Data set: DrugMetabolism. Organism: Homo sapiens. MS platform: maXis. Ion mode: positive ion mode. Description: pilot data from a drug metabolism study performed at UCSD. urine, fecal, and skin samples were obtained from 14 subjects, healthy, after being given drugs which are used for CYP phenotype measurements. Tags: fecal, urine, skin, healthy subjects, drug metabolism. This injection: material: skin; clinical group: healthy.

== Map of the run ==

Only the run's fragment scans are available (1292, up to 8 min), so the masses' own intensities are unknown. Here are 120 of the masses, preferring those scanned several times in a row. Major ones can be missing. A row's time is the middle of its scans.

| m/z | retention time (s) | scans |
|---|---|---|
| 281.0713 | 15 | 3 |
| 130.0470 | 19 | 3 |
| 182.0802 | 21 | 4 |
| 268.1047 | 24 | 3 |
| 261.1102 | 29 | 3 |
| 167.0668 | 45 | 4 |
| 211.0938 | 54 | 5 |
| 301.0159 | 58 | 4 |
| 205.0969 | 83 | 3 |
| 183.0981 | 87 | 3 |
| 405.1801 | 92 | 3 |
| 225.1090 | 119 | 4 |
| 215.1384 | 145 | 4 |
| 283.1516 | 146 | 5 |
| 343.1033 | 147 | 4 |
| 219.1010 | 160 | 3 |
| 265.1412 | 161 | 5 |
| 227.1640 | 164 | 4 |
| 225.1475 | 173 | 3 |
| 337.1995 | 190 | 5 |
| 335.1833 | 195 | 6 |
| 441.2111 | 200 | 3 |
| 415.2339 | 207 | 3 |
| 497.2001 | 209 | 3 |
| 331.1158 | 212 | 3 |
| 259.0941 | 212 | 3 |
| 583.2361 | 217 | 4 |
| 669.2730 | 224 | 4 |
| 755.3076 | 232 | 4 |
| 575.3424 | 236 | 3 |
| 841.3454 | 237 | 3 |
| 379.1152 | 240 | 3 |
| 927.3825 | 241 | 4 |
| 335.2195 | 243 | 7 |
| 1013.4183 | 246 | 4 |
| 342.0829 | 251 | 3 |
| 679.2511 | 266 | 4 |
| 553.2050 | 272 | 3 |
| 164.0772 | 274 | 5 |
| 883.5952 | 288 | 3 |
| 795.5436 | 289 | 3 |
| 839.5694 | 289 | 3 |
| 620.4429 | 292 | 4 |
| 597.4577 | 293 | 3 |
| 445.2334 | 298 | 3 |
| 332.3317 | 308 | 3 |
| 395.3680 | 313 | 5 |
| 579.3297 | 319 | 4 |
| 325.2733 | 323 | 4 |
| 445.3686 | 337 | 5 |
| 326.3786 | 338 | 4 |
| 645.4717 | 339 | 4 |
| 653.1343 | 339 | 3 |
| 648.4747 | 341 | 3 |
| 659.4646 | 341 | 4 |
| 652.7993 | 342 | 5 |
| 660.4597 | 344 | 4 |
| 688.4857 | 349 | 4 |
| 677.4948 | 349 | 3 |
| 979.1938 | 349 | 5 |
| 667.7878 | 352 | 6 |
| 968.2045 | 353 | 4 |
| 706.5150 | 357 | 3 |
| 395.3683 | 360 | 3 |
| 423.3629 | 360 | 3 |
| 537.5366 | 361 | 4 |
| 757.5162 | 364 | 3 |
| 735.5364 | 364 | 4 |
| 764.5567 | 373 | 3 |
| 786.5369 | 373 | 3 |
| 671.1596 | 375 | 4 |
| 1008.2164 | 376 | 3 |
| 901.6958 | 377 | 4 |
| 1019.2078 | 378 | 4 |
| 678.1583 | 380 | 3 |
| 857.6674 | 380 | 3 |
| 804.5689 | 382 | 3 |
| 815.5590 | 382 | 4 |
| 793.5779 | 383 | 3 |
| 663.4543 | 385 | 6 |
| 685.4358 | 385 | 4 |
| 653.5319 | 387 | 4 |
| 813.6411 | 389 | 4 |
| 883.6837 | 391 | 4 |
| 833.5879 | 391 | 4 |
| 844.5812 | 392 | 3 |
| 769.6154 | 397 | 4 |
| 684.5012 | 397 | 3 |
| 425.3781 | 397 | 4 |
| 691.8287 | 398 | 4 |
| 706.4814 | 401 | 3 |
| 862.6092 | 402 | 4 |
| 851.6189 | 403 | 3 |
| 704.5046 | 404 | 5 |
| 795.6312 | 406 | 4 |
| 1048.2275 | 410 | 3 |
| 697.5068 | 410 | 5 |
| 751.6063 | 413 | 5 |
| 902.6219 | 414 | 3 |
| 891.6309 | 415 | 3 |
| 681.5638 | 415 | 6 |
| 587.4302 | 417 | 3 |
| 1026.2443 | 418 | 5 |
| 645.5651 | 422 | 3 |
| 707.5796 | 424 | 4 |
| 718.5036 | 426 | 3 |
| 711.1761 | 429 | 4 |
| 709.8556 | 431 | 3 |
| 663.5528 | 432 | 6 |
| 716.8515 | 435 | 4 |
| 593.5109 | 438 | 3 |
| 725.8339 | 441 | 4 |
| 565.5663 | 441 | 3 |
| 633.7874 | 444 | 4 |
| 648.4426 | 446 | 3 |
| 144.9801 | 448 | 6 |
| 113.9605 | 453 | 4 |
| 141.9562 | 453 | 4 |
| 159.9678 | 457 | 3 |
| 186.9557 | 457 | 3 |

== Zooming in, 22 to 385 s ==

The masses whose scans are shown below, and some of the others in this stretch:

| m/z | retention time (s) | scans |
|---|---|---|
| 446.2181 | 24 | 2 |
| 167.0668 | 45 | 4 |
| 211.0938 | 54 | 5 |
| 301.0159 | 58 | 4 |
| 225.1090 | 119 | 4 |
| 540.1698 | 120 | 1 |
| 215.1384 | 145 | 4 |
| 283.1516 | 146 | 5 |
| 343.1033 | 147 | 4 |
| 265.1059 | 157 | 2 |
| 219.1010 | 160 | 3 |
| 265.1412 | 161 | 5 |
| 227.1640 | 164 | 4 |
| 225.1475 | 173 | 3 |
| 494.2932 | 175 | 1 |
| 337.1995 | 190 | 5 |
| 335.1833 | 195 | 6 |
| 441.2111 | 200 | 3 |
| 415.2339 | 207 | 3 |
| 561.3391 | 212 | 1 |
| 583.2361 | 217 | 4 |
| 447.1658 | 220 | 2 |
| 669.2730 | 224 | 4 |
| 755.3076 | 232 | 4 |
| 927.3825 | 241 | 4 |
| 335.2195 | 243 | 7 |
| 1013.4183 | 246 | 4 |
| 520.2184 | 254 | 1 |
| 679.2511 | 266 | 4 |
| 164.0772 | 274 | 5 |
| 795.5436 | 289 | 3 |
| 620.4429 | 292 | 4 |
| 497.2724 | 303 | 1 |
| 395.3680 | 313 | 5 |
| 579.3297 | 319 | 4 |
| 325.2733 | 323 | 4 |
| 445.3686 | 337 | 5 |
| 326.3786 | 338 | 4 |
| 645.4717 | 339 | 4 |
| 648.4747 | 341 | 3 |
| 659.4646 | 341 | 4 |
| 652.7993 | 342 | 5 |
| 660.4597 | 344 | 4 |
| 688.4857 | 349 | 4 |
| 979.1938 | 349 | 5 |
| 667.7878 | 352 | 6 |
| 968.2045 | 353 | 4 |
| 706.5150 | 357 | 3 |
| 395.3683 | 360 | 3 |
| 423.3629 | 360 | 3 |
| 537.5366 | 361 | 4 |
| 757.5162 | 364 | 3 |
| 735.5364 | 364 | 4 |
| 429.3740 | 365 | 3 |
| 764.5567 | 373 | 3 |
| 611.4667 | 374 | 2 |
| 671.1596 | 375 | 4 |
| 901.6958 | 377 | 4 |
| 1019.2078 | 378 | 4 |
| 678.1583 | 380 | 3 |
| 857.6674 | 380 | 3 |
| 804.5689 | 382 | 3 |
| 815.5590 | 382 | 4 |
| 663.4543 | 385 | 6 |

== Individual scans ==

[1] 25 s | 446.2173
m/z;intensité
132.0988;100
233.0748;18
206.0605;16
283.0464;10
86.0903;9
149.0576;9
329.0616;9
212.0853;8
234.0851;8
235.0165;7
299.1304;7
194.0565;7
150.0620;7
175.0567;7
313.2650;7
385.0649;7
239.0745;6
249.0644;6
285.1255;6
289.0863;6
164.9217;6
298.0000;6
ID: Best ion formula, uncertain: C24H32NO7+.

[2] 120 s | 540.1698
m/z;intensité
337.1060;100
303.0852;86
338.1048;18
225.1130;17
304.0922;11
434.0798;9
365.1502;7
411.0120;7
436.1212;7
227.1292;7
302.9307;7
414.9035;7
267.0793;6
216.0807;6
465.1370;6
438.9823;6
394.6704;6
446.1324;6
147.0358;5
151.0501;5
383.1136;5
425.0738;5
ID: Ranked ion formulas (unconfirmed): C28H30NO8S+, score 0.12.

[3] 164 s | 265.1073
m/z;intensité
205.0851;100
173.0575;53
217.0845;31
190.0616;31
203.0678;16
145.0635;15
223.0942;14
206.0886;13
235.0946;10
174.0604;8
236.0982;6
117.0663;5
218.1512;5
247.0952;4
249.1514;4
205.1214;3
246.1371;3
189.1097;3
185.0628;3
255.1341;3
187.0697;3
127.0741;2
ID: Composition C14H17O5+; not identified further. Confidence 1.00.
Assigned peaks:
  m/z 145.0635 C10H9O+
  m/z 173.0575 C11H9O2+ (loss of C3H8O3)
  m/z 203.0678 C12H11O3+ (loss of C2H6O2)
  m/z 205.0851 C12H13O3+ (loss of C2H4O2)
  m/z 217.0845 C13H13O3+ (loss of CH4O2)
  m/z 223.0942 C12H15O4+ (loss of C2H2O)
  m/z 235.0946 C13H15O4+ (loss of CH2O)
  m/z 247.0952 C14H15O4+ (loss of H2O)

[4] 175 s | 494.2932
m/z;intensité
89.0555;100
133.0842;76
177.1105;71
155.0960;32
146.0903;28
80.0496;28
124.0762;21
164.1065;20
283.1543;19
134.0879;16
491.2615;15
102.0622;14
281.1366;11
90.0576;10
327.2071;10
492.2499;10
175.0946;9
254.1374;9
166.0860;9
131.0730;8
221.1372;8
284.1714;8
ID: Best ion formula, uncertain: C27H44NO5S+. This scan alone may not settle the call. Confidence 0.69.
Assigned peaks:
  m/z 80.0496 C5H6N+
  m/z 124.0762 C7H10NO+
  m/z 164.1065 C10H14NO+
  m/z 166.0860 C9H12NO2+
  m/z 175.0946 C8H15O4+
  m/z 254.1374 C13H20NO4+
  m/z 281.1366 C15H21O5+
  m/z 327.2071 C25H27+

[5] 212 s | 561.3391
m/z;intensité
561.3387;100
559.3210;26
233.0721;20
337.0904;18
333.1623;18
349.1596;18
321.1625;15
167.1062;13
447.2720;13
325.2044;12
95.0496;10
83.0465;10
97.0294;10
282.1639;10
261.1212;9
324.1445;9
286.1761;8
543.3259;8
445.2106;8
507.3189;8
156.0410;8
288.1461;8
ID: Mass differences fit H2O to 543.3259. Low-mass fragments fit 97.0294 C5H5O2+.

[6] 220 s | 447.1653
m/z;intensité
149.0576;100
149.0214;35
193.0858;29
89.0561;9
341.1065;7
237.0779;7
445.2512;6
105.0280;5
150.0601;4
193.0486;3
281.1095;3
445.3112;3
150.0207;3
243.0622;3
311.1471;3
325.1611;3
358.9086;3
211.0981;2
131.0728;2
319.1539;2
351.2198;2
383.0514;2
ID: Likely formula C23H26O9 ([M+H]+, ion C23H27O9+). Confidence 0.92. Class: Benzene and substituted derivatives.
Possible structures for C23H26O9 [M+H]+ (probability):
  O=C(OCCOCCOC(=O)c1ccccc1C(=O)OCCOCCO)c1ccccc1 (in silico): 0.22
  none of these: 0.78
Assigned peaks:
  m/z 149.0214 C8H5O3+
  m/z 149.0576 C9H9O2+
  m/z 193.0858 C11H13O3+

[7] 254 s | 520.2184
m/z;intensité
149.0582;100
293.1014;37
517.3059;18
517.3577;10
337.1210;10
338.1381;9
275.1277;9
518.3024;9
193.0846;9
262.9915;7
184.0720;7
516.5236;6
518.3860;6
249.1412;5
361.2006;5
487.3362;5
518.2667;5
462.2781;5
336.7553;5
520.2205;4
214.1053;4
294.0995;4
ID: Composition C26H34NO10+; not identified further. This ion alone may not settle the call. Confidence 0.96.
Assigned peaks:
  m/z 149.0582 C9H9O2+
  m/z 193.0846 C11H13O3+
  m/z 214.1053 C10H16NO4+
  m/z 275.1277 C16H19O4+
  m/z 293.1014 C15H17O6+
  m/z 338.1381 C20H20NO4+
  m/z 361.2006 C21H29O5+
  m/z 520.2205 C26H34NO10+ (precursor)

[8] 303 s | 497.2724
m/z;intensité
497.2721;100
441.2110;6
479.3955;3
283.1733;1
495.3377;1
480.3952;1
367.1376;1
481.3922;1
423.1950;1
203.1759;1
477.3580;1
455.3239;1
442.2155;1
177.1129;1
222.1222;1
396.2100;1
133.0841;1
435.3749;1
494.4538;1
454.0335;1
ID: Likely formula C24H42O9 ([M+Na]+, ion C24H42NaO9+). Confidence 0.90. Class: Carboxylic acids and derivatives. This ion alone may not settle the call.
Assigned peaks:
  m/z 133.0841 C6H13O3+
  m/z 177.1129 C8H17O4+
  m/z 283.1733 C12H27O7+
  m/z 367.1376 C16H24NaO8+
  m/z 423.1950 C20H32NaO8+ (loss of C4H10O)
  m/z 441.2110 C20H34NaO9+ (loss of C4H8)
  m/z 497.2721 C24H42NaO9+ (precursor)

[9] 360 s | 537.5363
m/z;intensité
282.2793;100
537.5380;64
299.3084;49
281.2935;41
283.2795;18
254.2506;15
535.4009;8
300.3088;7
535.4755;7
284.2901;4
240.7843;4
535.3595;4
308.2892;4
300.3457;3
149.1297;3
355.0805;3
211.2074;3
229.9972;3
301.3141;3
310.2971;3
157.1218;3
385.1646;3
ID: Tentatively N-[2-(hexadecanoylamino)ethyl]hexadecanamide, CCCCCCCCCCCCCCCC(=O)NCCNC(=O)CCCCCCCCCCCCCCC or a related isomer (C34H68N2O2, [M+H]+). Confidence 0.63. Class: Fatty Acyls. This scan alone may not settle the call.
Assigned peaks:
  m/z 281.2935 C18H37N2+
  m/z 282.2793 C18H36NO+
  m/z 537.5380 C34H69N2O2+ (precursor)

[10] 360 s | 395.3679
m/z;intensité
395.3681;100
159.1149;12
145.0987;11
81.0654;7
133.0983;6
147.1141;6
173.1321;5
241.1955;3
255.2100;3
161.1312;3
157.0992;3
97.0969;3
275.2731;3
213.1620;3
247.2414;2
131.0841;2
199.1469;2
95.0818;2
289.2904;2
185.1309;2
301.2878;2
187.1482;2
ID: Best ion formula, uncertain: C29H47+. Confidence 0.88.
Possible structures (probability):
  Ikshusterol, CCC(CCC(C)C1CCC2C3C(O)C=C4CC(O)CCC4(C)C3CCC12C)C(C)C as [M+H-2H2O]+: 0.19
  Stigmast-4-ene-3,6-diol, CCC(CCC(C)C1CCC2C3CC(O)C4=CC(O)CCC4(C)C3CCC12C)C(C)C as [M+H-2H2O]+: 0.04
  CCC(CCC(C)C1CCC2C3C=CC4=CC=CCC4(C)C3CCC12C)C(C)C as [M+H]+: 0.04
  none of these: 0.73
Assigned peaks:
  m/z 131.0841 C10H11+
  m/z 157.0992 C12H13+
  m/z 159.1149 C12H15+
  m/z 161.1312 C12H17+
  m/z 173.1321 C13H17+
  m/z 185.1309 C14H17+
  m/z 187.1482 C14H19+
  m/z 199.1469 C15H19+
  m/z 213.1620 C16H21+
  m/z 241.1955 C18H25+
  m/z 247.2414 C18H31+
  m/z 255.2100 C19H27+
  m/z 275.2731 C20H35+
  m/z 289.2904 C21H37+
  m/z 301.2878 C22H37+ (loss of C7H10)
  m/z 395.3681 C29H47+ (precursor)

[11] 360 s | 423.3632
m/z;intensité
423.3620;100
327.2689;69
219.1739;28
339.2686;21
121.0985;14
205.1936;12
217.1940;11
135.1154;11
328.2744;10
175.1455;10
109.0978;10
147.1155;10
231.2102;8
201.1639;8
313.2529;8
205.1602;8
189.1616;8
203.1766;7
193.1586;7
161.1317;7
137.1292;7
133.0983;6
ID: Likely formula C30H46O ([M+H]+, ion C30H47O+). Confidence 0.84.
Assigned peaks:
  m/z 135.1154 C10H15+
  m/z 147.1155 C11H15+
  m/z 161.1317 C12H17+
  m/z 175.1455 C13H19+
  m/z 189.1616 C14H21+
  m/z 193.1586 C13H21O+
  m/z 201.1639 C15H21+
  m/z 203.1766 C15H23+
  m/z 205.1936 C15H25+
  m/z 217.1940 C16H25+
  m/z 219.1739 C15H23O+
  m/z 231.2102 C17H27+
  m/z 313.2529 C22H33O+
  m/z 327.2689 C23H35O+ (loss of C7H12)
  m/z 339.2686 C24H35O+ (loss of C6H12)
  m/z 423.3620 C30H47O+ (precursor)

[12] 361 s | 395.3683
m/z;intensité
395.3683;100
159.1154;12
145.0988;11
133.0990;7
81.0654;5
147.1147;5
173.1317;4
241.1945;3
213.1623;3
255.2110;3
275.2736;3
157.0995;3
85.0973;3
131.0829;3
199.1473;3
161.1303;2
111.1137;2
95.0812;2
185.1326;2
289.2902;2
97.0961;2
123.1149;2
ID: Best ion formula, uncertain: C29H47+. Confidence 0.88.
Possible structures (probability):
  Ikshusterol, CCC(CCC(C)C1CCC2C3C(O)C=C4CC(O)CCC4(C)C3CCC12C)C(C)C as [M+H-2H2O]+: 0.19
  Stigmast-4-ene-3,6-diol, CCC(CCC(C)C1CCC2C3CC(O)C4=CC(O)CCC4(C)C3CCC12C)C(C)C as [M+H-2H2O]+: 0.04
  CCC(CCC(C)C1CCC2C3C=CC4=CC=CCC4(C)C3CCC12C)C(C)C as [M+H]+: 0.04
  none of these: 0.73
Assigned peaks:
  m/z 123.1149 C9H15+
  m/z 133.0990 C10H13+
  m/z 147.1147 C11H15+
  m/z 157.0995 C12H13+
  m/z 159.1154 C12H15+
  m/z 161.1303 C12H17+
  m/z 173.1317 C13H17+
  m/z 185.1326 C14H17+
  m/z 199.1473 C15H19+
  m/z 213.1623 C16H21+
  m/z 241.1945 C18H25+
  m/z 255.2110 C19H27+
  m/z 275.2736 C20H35+
  m/z 289.2902 C21H37+
  m/z 395.3683 C29H47+ (precursor)

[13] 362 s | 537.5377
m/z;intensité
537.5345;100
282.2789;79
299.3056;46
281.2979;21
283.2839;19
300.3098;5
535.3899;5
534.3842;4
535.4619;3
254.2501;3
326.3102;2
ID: Tentatively N-[2-(hexadecanoylamino)ethyl]hexadecanamide, CCCCCCCCCCCCCCCC(=O)NCCNC(=O)CCCCCCCCCCCCCCC or a related isomer (C34H68N2O2, [M+H]+). Confidence 0.66. Class: Fatty Acyls.
Assigned peaks:
  m/z 282.2789 C18H36NO+
  m/z 299.3056 C18H39N2O+
  m/z 537.5345 C34H69N2O2+ (precursor)

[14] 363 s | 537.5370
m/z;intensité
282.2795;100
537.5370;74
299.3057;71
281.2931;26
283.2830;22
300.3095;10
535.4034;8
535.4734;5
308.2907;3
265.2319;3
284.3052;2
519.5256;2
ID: Tentatively N-[2-(hexadecanoylamino)ethyl]hexadecanamide, CCCCCCCCCCCCCCCC(=O)NCCNC(=O)CCCCCCCCCCCCCCC or a related isomer (C34H68N2O2, [M+H]+). Confidence 0.66. Class: Fatty Acyls.
Assigned peaks:
  m/z 281.2931 C18H37N2+
  m/z 282.2795 C18H36NO+
  m/z 299.3057 C18H39N2O+
  m/z 537.5370 C34H69N2O2+ (precursor)

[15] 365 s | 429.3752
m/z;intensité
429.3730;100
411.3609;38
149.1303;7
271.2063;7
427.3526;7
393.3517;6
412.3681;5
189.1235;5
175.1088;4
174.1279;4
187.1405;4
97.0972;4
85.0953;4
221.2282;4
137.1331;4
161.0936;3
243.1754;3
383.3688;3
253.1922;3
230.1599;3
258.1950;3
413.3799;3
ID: Best ion formula, uncertain: C29H49O2+. Confidence 0.59.
Assigned peaks:
  m/z 137.1331 C10H17+
  m/z 149.1303 C11H17+
  m/z 243.1754 C17H23O+
  m/z 271.2063 C19H27O+
  m/z 383.3688 C28H47+ (loss of CH2O2)
  m/z 393.3517 C29H45+ (loss of 2 H2O)
  m/z 411.3609 C29H47O+ (loss of H2O)
  m/z 429.3730 C29H49O2+ (precursor)

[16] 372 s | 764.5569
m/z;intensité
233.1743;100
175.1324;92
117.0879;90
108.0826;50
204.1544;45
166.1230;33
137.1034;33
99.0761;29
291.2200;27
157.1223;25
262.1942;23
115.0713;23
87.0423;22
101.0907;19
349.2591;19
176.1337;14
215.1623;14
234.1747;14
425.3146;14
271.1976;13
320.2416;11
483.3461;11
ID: Tentatively the lipid HexCer 36:2;O3 (C42H79NO9, [M+Na]+). This ion alone may not settle the call. Confidence 0.67.
Assigned peaks:
  m/z 87.0423 C4H7O2+
  m/z 157.1223 C9H17O2+
  m/z 166.1230 C10H16NO+
  m/z 175.1324 C9H19O3+
  m/z 215.1623 C12H23O3+
  m/z 233.1743 C12H25O4+
  m/z 320.2416 C16H34NO5+
  m/z 349.2591 C18H37O6+
  m/z 483.3461 C24H51O9+

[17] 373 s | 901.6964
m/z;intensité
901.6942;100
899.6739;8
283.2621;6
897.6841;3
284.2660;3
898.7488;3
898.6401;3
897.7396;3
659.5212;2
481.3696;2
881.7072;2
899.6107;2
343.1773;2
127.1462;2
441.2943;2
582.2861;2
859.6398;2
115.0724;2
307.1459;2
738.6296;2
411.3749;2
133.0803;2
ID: Mass differences fit C3H6 to 859.6398. Low-mass fragments fit 127.1462 C9H19+.

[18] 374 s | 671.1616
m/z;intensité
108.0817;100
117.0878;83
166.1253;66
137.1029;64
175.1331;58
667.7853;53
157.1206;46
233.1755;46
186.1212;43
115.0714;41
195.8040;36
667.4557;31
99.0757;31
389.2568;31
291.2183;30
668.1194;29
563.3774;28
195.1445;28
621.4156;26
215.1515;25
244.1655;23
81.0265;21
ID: Low-mass fragments fit 108.0817 C7H10N+.

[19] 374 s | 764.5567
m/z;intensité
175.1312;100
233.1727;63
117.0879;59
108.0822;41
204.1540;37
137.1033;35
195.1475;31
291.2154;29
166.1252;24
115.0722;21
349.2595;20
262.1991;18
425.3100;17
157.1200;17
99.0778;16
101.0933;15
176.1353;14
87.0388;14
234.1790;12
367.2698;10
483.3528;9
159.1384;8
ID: Best ion formula, uncertain: C42H79NNaO9+. This ion alone may not settle the call.

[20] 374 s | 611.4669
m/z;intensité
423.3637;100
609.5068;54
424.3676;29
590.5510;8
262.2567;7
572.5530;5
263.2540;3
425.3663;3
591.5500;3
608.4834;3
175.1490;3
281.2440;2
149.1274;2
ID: Likely formula C39H62O5 ([M+H]+, ion C39H63O5+). Confidence 0.81. Class: Prenol lipids. This scan alone may not settle the call.
Assigned peaks:
  m/z 423.3637 C30H47O+

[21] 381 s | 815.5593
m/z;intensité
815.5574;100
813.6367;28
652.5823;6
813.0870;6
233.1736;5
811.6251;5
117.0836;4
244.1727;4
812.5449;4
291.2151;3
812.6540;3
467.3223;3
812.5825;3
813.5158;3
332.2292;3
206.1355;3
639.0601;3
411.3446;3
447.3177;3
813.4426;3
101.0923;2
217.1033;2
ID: Best ion formula, uncertain: C46H81NaO8P+. This ion alone may not settle the call.

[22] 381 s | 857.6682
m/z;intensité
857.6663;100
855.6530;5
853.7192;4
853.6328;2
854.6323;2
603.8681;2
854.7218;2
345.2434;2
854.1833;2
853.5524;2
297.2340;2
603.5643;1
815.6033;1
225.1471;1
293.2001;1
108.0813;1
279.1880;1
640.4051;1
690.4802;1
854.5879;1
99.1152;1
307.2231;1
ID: Low-mass fragments fit 108.0813 C7H10N+, 99.1152 C7H15+.

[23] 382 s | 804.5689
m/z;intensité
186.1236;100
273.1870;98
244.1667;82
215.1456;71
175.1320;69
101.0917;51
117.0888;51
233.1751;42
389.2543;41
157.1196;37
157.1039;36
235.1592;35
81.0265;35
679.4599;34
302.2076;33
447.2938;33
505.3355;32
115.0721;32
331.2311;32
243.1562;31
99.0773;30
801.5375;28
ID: Best ion formula, uncertain: C45H79N3O7P+. This ion alone may not settle the call. Confidence 0.51.
Assigned peaks:
  m/z 175.1320 C9H19O3+
  m/z 186.1236 C8H16N3O2+
  m/z 447.2938 C22H44N2O5P+
  m/z 505.3355 C25H50N2O6P+
  m/z 679.4599 C39H68O7P+

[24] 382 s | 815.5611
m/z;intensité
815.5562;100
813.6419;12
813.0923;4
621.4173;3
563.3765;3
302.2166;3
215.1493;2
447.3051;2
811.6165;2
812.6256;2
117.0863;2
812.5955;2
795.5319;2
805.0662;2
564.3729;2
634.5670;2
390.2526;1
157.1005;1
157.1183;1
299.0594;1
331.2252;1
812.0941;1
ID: Best ion formula, uncertain: C46H81NaO8P+. This ion alone may not settle the call.

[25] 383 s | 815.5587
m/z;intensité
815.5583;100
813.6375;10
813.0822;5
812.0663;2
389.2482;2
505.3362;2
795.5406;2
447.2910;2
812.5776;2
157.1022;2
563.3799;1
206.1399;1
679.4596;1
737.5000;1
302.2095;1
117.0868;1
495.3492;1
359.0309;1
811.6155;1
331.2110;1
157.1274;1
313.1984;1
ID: Best ion formula, uncertain: C46H81NaO8P+. This ion alone may not settle the call.

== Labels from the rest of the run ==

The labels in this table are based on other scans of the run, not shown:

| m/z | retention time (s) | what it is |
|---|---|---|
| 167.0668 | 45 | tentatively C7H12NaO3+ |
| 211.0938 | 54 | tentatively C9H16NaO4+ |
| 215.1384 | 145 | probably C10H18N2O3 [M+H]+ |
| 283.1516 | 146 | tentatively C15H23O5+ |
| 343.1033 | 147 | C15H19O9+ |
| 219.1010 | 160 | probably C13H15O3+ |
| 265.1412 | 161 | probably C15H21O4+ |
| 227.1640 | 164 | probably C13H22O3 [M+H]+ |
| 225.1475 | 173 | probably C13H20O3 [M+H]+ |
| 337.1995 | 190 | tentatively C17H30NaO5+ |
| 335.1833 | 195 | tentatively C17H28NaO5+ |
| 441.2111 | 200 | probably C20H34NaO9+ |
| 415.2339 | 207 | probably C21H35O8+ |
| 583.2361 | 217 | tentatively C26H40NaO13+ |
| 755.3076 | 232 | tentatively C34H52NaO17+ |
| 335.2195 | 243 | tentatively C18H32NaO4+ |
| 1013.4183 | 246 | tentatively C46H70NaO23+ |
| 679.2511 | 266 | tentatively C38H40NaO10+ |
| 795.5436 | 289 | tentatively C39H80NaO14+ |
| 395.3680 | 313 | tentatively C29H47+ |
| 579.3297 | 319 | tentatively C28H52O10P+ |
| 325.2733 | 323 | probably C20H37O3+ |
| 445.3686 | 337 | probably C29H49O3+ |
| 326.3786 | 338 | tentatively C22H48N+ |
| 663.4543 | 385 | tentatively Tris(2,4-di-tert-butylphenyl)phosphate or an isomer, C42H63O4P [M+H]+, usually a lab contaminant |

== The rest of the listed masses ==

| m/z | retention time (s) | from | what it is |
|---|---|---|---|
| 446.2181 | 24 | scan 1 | tentatively C24H32NO7+ |
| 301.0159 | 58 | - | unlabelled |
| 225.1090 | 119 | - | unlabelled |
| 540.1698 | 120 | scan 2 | unlabelled |
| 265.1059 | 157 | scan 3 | C14H17O5+ |
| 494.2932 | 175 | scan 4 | tentatively C27H44NO5S+ |
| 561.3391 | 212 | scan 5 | unlabelled |
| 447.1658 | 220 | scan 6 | probably C23H26O9 [M+H]+ |
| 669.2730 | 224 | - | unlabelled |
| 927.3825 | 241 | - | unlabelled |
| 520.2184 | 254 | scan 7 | probably C26H34NO10+ |
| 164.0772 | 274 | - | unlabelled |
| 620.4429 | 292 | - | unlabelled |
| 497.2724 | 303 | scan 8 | probably C24H42O9 [M+Na]+ |
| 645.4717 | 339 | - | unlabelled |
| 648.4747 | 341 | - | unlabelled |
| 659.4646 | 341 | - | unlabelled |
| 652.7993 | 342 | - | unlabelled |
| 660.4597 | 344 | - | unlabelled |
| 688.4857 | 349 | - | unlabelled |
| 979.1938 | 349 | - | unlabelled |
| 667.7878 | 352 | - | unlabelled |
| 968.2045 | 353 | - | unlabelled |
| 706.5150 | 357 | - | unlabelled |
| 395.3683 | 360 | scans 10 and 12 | tentatively C29H47+ |
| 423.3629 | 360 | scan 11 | probably C30H46O [M+H]+ |
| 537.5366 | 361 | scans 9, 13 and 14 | tentatively N-[2-(hexadecanoylamino)ethyl]hexadecanamide or an isomer, C34H68N2O2 [M+H]+, usually a lab contaminant |
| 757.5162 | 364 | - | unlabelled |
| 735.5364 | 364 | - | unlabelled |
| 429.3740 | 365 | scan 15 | tentatively C29H49O2+ |
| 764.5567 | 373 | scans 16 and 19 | tentatively HexCer 36:2;O3, C42H79NO9 [M+Na]+ |
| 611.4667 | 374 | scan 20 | probably C39H62O5 [M+H]+ |
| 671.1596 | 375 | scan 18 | unlabelled |
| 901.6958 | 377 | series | probably a PEG-type polymer or detergent, one of a series with steps of C2H4O |
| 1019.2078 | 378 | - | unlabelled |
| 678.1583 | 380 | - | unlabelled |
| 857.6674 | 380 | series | probably a PEG-type polymer or detergent, one of a series with steps of C2H4O |
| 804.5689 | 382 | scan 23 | tentatively C45H79N3O7P+ |
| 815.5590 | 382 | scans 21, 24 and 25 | tentatively C46H81NaO8P+ |